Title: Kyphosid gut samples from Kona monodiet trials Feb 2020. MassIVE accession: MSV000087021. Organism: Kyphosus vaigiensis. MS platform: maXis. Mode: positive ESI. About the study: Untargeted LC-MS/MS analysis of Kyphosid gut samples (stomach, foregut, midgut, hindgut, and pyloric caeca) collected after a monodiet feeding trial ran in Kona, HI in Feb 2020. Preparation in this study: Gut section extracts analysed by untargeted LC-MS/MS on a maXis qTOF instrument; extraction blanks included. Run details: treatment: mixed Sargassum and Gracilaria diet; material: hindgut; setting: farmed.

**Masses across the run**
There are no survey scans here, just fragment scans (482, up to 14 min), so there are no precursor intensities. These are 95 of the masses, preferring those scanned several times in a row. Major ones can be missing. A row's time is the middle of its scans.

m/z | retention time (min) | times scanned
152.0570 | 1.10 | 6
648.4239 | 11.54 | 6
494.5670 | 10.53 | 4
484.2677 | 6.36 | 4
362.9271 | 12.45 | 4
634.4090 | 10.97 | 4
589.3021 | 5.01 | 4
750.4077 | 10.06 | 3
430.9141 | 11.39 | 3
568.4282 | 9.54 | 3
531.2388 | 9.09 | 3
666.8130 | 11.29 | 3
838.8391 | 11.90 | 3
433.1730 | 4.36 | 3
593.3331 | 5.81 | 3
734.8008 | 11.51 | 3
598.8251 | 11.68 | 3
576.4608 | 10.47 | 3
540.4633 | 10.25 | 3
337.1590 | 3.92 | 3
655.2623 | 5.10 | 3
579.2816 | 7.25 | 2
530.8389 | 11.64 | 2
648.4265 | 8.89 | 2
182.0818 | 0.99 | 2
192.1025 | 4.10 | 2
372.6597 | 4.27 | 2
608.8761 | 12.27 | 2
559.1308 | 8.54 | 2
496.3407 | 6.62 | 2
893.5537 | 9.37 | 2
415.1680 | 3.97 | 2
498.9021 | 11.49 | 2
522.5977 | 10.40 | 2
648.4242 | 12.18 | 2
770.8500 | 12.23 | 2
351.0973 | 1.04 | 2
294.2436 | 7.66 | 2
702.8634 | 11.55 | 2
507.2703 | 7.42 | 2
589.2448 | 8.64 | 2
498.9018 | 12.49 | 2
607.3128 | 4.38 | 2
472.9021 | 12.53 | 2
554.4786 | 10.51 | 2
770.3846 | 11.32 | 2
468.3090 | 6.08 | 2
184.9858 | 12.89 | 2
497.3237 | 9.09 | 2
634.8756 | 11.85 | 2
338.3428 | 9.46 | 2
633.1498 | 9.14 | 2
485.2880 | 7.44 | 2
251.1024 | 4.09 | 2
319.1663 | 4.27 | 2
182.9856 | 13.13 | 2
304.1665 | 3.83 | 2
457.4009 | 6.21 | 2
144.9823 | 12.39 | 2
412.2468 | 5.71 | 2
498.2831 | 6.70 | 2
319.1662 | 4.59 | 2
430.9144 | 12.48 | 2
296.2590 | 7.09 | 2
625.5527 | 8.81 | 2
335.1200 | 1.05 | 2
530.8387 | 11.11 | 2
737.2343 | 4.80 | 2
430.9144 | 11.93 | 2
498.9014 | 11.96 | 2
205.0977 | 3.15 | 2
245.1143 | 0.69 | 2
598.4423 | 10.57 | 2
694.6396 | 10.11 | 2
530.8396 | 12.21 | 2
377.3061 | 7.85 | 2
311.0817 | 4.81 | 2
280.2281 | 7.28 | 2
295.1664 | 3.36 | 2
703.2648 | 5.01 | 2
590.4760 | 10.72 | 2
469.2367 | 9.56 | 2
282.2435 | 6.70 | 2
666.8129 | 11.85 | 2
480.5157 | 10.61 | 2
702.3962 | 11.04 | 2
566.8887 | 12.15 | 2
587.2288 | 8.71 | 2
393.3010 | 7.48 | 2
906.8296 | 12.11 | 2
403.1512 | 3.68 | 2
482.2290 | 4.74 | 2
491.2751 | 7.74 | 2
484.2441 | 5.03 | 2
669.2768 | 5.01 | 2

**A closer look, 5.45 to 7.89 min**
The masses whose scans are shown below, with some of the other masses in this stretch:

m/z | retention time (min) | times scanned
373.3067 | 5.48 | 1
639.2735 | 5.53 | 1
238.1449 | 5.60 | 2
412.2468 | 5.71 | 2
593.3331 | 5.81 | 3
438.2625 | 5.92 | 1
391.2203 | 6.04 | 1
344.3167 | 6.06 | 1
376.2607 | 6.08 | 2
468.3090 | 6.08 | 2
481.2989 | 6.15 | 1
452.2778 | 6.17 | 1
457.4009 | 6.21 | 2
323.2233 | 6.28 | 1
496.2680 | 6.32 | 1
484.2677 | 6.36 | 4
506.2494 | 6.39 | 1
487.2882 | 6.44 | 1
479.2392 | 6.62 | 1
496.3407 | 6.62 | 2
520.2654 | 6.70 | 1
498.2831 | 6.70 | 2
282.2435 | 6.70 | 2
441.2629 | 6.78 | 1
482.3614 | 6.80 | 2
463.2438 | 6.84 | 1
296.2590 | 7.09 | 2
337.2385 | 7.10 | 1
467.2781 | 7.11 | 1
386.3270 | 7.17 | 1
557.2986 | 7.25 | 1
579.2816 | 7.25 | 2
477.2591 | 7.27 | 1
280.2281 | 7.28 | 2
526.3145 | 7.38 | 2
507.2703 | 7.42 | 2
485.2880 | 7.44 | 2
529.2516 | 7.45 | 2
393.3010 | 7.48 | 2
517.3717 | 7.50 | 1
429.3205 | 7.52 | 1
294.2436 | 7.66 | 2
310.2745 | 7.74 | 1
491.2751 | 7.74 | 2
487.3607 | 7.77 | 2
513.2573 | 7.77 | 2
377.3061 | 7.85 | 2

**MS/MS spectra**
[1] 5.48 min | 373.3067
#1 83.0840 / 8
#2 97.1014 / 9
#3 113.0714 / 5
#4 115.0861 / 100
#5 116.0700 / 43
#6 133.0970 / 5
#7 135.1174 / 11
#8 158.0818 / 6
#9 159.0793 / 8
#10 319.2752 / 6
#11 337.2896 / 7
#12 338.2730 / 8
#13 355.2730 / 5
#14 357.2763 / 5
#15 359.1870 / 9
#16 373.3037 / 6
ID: Ion C20H41N2O4+, likely [M+H]+ of C20H40N2O4; structure open. Confidence 0.97.
Peak formulas, by exact mass:
97.1014: C7H13+
113.0714: C5H9N2O+
115.0861: C5H11N2O+
116.0700: C5H10NO2+
133.0970: C5H13N2O2+
135.1174: C10H15+
158.0818: C7H12NO3+
319.2752: C20H35N2O+
357.2763: C19H37N2O4+
373.3037: C20H41N2O4+ (precursor)
Chance of each structure for C20H40N2O4 [M+H]+:
18% CCCCCCCCCCCCC(O)CC(=O)NC(CCCN)C(=O)O (in silico)
82% none of these

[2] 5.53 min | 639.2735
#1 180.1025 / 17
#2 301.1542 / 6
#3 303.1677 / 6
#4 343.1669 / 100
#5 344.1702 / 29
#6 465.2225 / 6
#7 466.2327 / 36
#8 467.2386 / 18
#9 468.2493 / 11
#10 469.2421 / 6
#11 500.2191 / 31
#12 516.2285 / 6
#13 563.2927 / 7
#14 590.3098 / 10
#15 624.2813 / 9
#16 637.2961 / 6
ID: Tentative formulas, best first: C37H39N2O8+ 0.12.

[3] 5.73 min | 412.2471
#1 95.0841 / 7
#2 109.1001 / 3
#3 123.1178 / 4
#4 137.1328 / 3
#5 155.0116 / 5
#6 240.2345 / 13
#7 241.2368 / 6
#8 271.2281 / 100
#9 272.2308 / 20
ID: Lipid: LPE 13:0 (C18H38NO7P, [M+H]+).
Peak formulas, by exact mass:
271.2281: C16H31O3+

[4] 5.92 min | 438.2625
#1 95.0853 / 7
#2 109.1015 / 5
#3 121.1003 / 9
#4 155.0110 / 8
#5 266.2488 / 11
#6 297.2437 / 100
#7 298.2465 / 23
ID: Level 3: LPE 15:1 | C20H40NO7P | [M+H]+.
Peak formulas, by exact mass:
95.0853: C7H11+
109.1015: C8H13+
121.1003: C9H13+
155.0110: C3H8O5P+
266.2488: C17H32NO+
297.2437: C18H33O3+

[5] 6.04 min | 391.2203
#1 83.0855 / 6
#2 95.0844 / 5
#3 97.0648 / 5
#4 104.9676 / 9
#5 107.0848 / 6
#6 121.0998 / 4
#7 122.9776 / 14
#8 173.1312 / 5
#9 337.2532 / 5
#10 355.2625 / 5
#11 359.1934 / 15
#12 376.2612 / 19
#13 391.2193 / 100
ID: Losses from the precursor: CH4O to 359.1934. Low-mass fragments fit 107.0848 C8H11+, 83.0855 C6H11+.

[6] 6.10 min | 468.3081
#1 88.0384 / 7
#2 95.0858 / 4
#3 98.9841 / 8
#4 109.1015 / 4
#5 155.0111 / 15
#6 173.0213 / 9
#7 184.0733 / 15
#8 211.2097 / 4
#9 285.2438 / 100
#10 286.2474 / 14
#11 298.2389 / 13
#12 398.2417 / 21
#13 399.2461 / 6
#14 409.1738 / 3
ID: Ion formula C22H47NO7P+; adduct and structure open. Confidence 0.93. Class: Glycerophospholipids.
Peak formulas, by exact mass:
88.0384: C3H6NO2+
95.0858: C7H11+
98.9841: H4O4P+
109.1015: C8H13+
155.0111: C3H8O5P+
173.0213: C3H10O6P+
184.0733: C5H15NO4P+
285.2438: C17H33O3+
298.2389: C17H32NO3+

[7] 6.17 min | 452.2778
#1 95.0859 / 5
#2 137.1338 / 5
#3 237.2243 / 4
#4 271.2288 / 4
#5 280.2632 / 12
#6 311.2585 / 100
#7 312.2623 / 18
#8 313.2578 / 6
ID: Fragments are those of a lysophosphatidylethanolamine. Mass fits LPE 16:1, C21H42NO7P, as [M+H]+. The chain is known only by its carbons and double bonds.
Peak formulas, by exact mass:
95.0859: C7H11+
280.2632: C18H34NO+
311.2585: C19H35O3+

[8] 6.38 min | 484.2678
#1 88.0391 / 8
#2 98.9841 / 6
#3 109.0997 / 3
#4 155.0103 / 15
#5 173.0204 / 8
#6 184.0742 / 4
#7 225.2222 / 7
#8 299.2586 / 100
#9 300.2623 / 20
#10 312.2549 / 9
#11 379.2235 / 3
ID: Ion formula C21H43NO9P+; adduct and structure open. Confidence 1.00.
Peak formulas, by exact mass:
88.0391: C3H6NO2+
98.9841: H4O4P+
155.0103: C3H8O5P+
173.0204: C3H10O6P+
225.2222: C15H29O+
299.2586: C18H35O3+
312.2549: C18H34NO3+

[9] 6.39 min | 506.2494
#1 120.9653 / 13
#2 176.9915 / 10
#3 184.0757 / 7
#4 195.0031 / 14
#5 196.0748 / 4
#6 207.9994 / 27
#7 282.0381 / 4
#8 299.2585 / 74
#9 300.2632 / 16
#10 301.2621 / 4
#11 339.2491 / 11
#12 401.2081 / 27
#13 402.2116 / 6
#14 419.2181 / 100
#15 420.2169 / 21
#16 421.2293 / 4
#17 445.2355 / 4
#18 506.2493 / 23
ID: Tentatively the lipid LPS 15:0 (C21H42NO9P, [M+Na]+). Confidence 0.54.
Peak formulas, by exact mass:
176.9915: C3H7NaO5P+
184.0757: C12H10NO+
195.0031: C3H9NaO6P+
282.0381: C8H13NO8P+
299.2585: C18H35O3+
339.2491: C18H36NaO4+
420.2169: C19H35NO7P+
506.2493: C21H42NNaO9P+ (precursor)

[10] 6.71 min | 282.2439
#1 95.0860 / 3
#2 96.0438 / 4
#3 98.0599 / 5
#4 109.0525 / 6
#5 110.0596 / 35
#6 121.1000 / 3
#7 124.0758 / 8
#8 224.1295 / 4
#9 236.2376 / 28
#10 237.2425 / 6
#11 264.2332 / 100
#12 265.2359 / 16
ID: Ion formula C17H32NO2+; adduct and structure open. Confidence 0.99.
Peak formulas, by exact mass:
98.0599: C5H8NO+
110.0596: C6H8NO+
124.0758: C7H10NO+
236.2376: C16H30N+
264.2332: C17H30NO+

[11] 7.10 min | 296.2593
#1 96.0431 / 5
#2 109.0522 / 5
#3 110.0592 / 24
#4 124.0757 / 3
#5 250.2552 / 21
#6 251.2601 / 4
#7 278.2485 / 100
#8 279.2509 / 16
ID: Ion C18H34NO2+, likely [M+H]+ of C18H33NO2; structure open. Confidence 0.82.
Peak formulas, by exact mass:
110.0592: C6H8NO+
278.2485: C18H32NO+

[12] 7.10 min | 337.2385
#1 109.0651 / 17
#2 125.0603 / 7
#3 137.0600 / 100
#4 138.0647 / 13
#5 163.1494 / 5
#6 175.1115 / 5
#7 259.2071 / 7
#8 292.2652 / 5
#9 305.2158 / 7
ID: Ion formula C20H33O4+; adduct and structure open. Confidence 0.98.
Peak formulas, by exact mass:
109.0651: C7H9O+
125.0603: C7H9O2+
137.0600: C8H9O2+
175.1115: C12H15O+
259.2071: C18H27O+

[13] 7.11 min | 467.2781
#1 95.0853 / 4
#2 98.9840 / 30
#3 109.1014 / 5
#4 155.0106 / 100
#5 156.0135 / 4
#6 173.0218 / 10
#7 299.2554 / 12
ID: Ion C22H44O8P+, likely [M+H]+ of C22H43O8P; structure open. Confidence 0.90.
Peak formulas, by exact mass:
95.0853: C7H11+
98.9840: H4O4P+
109.1014: C8H13+
155.0106: C3H8O5P+
173.0218: C3H10O6P+

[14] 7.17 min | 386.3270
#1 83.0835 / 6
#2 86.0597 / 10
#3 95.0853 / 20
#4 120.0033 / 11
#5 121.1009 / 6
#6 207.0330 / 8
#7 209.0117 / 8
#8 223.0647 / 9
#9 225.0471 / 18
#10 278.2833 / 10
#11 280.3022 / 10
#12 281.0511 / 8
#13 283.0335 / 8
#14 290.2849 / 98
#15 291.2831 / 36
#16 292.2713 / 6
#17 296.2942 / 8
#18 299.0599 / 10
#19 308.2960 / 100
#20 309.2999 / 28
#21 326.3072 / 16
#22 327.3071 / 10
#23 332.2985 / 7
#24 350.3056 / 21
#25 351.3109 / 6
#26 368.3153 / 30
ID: Losses from the precursor: H2O to 368.3153, 2 H2O to 350.3056. Low-mass fragments fit 121.1009 C9H13+, 95.0853 C7H11+, 86.0597 C4H8NO+.

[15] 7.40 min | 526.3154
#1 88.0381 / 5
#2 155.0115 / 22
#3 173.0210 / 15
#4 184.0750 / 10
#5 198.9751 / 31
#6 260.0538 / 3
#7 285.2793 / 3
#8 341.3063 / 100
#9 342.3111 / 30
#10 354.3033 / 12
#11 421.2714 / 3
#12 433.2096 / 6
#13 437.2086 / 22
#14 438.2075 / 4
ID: Tentatively the lipid LPS 18:0 (C24H48NO9P, [M+H]+). Confidence 0.52.
Peak formulas, by exact mass:
173.0210: C3H10O6P+
184.0750: C12H10NO+
341.3063: C21H41O3+

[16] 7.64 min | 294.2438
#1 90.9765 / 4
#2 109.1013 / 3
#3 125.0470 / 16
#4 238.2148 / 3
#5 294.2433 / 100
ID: Ion C18H32NO2+, likely [M+H]+ of C18H31NO2; structure open. Confidence 0.70.
Peak formulas, by exact mass:
109.1013: C8H13+
125.0470: C6H7NO2+•
294.2433: C18H32NO2+ (precursor)

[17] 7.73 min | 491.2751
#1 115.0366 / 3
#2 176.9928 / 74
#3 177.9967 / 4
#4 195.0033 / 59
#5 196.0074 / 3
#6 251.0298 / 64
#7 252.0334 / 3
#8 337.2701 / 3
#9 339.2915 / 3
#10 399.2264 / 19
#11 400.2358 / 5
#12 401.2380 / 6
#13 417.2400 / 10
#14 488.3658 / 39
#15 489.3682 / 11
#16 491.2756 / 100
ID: Tentatively the lipid LPG O-16:1 (C22H45O8P, [M+Na]+). Confidence 0.68.
Peak formulas, by exact mass:
176.9928: C3H7NaO5P+
195.0033: C3H9NaO6P+
251.0298: C6H13NaO7P+
399.2264: C19H37NaO5P+
491.2756: C22H45NaO8P+ (precursor)

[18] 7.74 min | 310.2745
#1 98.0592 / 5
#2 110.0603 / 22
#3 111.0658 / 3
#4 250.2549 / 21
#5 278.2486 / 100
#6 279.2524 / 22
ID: Best ion formula, uncertain: C19H36NO2+. Confidence 0.51.
Peak formulas, by exact mass:
98.0592: C5H8NO+
110.0603: C6H8NO+
278.2486: C18H32NO+

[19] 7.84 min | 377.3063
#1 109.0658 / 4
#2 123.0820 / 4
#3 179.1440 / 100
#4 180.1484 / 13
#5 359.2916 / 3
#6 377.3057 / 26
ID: Ion C24H41O3+, likely [M+H]+ of C24H40O3; structure open. Confidence 0.82.
Peak formulas, by exact mass:
179.1440: C12H19O+
377.3057: C24H41O3+ (precursor)
Chance of each structure for C24H40O3 [M+H]+:
14% CCCCCc1oc(C=CCCCCCCCCCCC(=O)O)c(C)c1C (in silico)
86% none of these

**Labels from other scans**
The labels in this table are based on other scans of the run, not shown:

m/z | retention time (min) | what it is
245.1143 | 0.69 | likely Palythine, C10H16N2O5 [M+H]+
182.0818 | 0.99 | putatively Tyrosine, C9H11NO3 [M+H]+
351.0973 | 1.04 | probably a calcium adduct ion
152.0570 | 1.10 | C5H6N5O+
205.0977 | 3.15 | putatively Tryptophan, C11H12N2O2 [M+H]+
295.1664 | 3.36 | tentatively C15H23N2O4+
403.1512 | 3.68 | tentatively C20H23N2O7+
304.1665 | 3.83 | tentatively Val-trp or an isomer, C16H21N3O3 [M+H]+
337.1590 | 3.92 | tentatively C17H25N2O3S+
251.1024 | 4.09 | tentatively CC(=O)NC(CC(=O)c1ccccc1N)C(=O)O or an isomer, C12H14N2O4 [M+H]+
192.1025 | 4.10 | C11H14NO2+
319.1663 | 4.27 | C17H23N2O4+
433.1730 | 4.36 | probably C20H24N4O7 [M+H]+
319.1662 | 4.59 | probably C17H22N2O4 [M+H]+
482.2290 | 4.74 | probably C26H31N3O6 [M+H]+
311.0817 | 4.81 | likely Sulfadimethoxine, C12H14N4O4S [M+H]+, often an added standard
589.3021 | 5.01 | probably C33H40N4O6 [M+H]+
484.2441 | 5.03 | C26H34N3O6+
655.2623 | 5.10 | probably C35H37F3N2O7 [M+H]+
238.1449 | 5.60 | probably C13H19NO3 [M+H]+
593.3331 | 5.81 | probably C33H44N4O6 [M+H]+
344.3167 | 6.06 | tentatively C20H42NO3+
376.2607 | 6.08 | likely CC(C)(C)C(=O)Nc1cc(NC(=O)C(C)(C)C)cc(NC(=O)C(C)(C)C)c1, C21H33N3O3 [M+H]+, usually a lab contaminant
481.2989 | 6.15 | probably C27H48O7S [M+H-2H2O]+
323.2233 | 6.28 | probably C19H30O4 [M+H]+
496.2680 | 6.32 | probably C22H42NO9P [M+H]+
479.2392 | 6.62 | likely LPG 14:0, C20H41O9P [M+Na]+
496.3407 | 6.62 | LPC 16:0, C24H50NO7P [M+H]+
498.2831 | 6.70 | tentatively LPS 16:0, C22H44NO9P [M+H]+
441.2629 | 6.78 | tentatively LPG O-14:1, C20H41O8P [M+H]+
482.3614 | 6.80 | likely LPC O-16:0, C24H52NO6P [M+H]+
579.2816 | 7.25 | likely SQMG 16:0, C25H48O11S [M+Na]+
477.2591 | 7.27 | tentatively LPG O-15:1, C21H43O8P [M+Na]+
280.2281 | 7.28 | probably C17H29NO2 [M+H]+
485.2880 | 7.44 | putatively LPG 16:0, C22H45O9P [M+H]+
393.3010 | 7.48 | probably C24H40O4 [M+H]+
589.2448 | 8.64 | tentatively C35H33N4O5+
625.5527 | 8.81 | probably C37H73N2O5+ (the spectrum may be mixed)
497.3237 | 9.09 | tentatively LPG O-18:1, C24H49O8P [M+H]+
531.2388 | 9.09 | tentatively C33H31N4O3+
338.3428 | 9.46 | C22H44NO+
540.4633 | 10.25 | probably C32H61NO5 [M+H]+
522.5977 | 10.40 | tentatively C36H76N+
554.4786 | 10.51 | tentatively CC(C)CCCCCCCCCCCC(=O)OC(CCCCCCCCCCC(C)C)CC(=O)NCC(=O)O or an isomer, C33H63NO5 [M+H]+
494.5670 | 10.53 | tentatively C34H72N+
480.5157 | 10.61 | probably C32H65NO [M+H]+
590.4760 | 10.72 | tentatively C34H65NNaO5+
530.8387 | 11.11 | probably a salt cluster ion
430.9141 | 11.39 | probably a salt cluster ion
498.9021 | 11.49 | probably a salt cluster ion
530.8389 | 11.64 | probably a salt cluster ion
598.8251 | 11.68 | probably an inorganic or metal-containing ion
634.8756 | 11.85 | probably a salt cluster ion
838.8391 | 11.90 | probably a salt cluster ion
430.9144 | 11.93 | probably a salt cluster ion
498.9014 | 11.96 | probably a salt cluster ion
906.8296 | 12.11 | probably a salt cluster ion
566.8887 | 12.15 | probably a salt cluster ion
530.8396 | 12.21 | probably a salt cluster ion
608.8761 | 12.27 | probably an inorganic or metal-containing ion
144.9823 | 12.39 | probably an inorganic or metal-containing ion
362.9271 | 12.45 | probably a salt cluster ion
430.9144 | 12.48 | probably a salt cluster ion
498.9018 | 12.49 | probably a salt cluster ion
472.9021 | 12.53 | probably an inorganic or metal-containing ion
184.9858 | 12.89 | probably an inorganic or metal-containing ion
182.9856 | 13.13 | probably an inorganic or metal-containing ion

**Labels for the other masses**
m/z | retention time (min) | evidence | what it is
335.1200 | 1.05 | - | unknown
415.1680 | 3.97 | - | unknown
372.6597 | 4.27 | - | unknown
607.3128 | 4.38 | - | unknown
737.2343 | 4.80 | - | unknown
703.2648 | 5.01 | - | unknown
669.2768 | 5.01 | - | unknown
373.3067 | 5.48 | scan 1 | probably C20H40N2O4 [M+H]+
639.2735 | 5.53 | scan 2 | unknown
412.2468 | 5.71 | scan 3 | LPE 13:0, C18H38NO7P [M+H]+
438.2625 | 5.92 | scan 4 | LPE 15:1, C20H40NO7P [M+H]+
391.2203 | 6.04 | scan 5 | unknown
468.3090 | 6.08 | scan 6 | C22H47NO7P+
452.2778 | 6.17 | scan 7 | LPE 16:1, C21H42NO7P [M+H]+
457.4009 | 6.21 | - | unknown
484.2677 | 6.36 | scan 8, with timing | probably [M+H]+ of the molecule that gives 506.2494 (tentatively LPS 15:0)
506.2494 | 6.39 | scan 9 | tentatively LPS 15:0, C21H42NO9P [M+Na]+
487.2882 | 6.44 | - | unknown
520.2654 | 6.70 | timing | probably [M+Na]+ of the molecule that gives 498.2831 (tentatively LPS 16:0)
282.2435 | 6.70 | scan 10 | C17H32NO2+
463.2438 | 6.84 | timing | probably [M+Na]+ of the molecule that gives 441.2629 (tentatively LPG O-14:1)
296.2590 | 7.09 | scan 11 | probably C18H33NO2 [M+H]+
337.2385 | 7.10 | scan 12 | C20H33O4+
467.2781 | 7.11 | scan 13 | probably C22H43O8P [M+H]+
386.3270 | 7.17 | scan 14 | unknown
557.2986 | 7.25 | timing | probably [M+H]+ of the molecule that gives 579.2816 (likely SQMG 16:0)
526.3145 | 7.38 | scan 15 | tentatively LPS 18:0, C24H48NO9P [M+H]+
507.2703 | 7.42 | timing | probably [M+Na]+ of the molecule that gives 485.2880 (putatively LPG 16:0)
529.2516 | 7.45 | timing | probably [M+2Na-H]+ of the molecule that gives 485.2880 (putatively LPG 16:0)
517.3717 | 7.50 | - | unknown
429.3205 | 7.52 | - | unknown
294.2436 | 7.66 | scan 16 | probably C18H31NO2 [M+H]+
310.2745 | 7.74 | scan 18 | tentatively C19H36NO2+
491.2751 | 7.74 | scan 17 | tentatively LPG O-16:1, C22H45O8P [M+Na]+
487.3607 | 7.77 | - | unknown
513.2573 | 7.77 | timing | probably [M+2Na-H]+ of the molecule that gives 491.2751 (tentatively LPG O-16:1)
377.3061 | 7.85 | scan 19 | probably C24H40O3 [M+H]+
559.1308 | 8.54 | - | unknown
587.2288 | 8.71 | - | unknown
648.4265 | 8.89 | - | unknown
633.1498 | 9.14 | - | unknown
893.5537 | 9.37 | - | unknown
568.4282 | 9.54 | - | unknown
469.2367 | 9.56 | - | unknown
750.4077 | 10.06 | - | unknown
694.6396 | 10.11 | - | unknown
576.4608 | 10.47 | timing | probably [M+Na]+ of the molecule that gives 554.4786 (C33H63NO5)
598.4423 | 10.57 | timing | probably [M+2Na-H]+ of the molecule that gives 554.4786 (C33H63NO5)
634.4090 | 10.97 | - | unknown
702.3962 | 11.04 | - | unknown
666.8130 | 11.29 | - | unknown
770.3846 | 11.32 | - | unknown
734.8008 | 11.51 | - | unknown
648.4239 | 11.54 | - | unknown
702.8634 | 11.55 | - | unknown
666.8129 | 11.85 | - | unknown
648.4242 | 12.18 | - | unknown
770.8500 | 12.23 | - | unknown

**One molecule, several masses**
- At 6.39 min, 2 masses probably come from one molecule, tentatively LPS 15:0 (C21H42NO9P): 506.2494 [M+Na]+ and 484.2677 [M+H]+.
- At 6.70 min, 2 masses probably come from one molecule, tentatively LPS 16:0 (C22H44NO9P): 498.2831 [M+H]+ and 520.2654 [M+Na]+.
- At 6.78 min, 2 masses probably come from one molecule, tentatively LPG O-14:1 (C20H41O8P): 441.2629 [M+H]+ and 463.2438 [M+Na]+.
- At 7.25 min, 2 masses probably come from one molecule, likely SQMG 16:0 (C25H48O11S): 579.2816 [M+Na]+ and 557.2986 [M+H]+.
- At 7.44 min, 3 masses probably come from one molecule, putatively LPG 16:0 (C22H45O9P): 485.2880 [M+H]+, 507.2703 [M+Na]+ and 529.2516 [M+2Na-H]+.
- At 7.74 min, 2 masses probably come from one molecule, tentatively LPG O-16:1 (C22H45O8P): 491.2751 [M+Na]+ and 513.2573 [M+2Na-H]+.
- At 10.51 min, 3 masses probably come from one molecule, tentatively CC(C)CCCCCCCCCCCC(=O)OC(CCCCCCCCCCC(C)C)CC(=O)NCC(=O)O or an isomer (C33H63NO5): 554.4786 [M+H]+, 576.4608 [M+Na]+ and 598.4423 [M+2Na-H]+.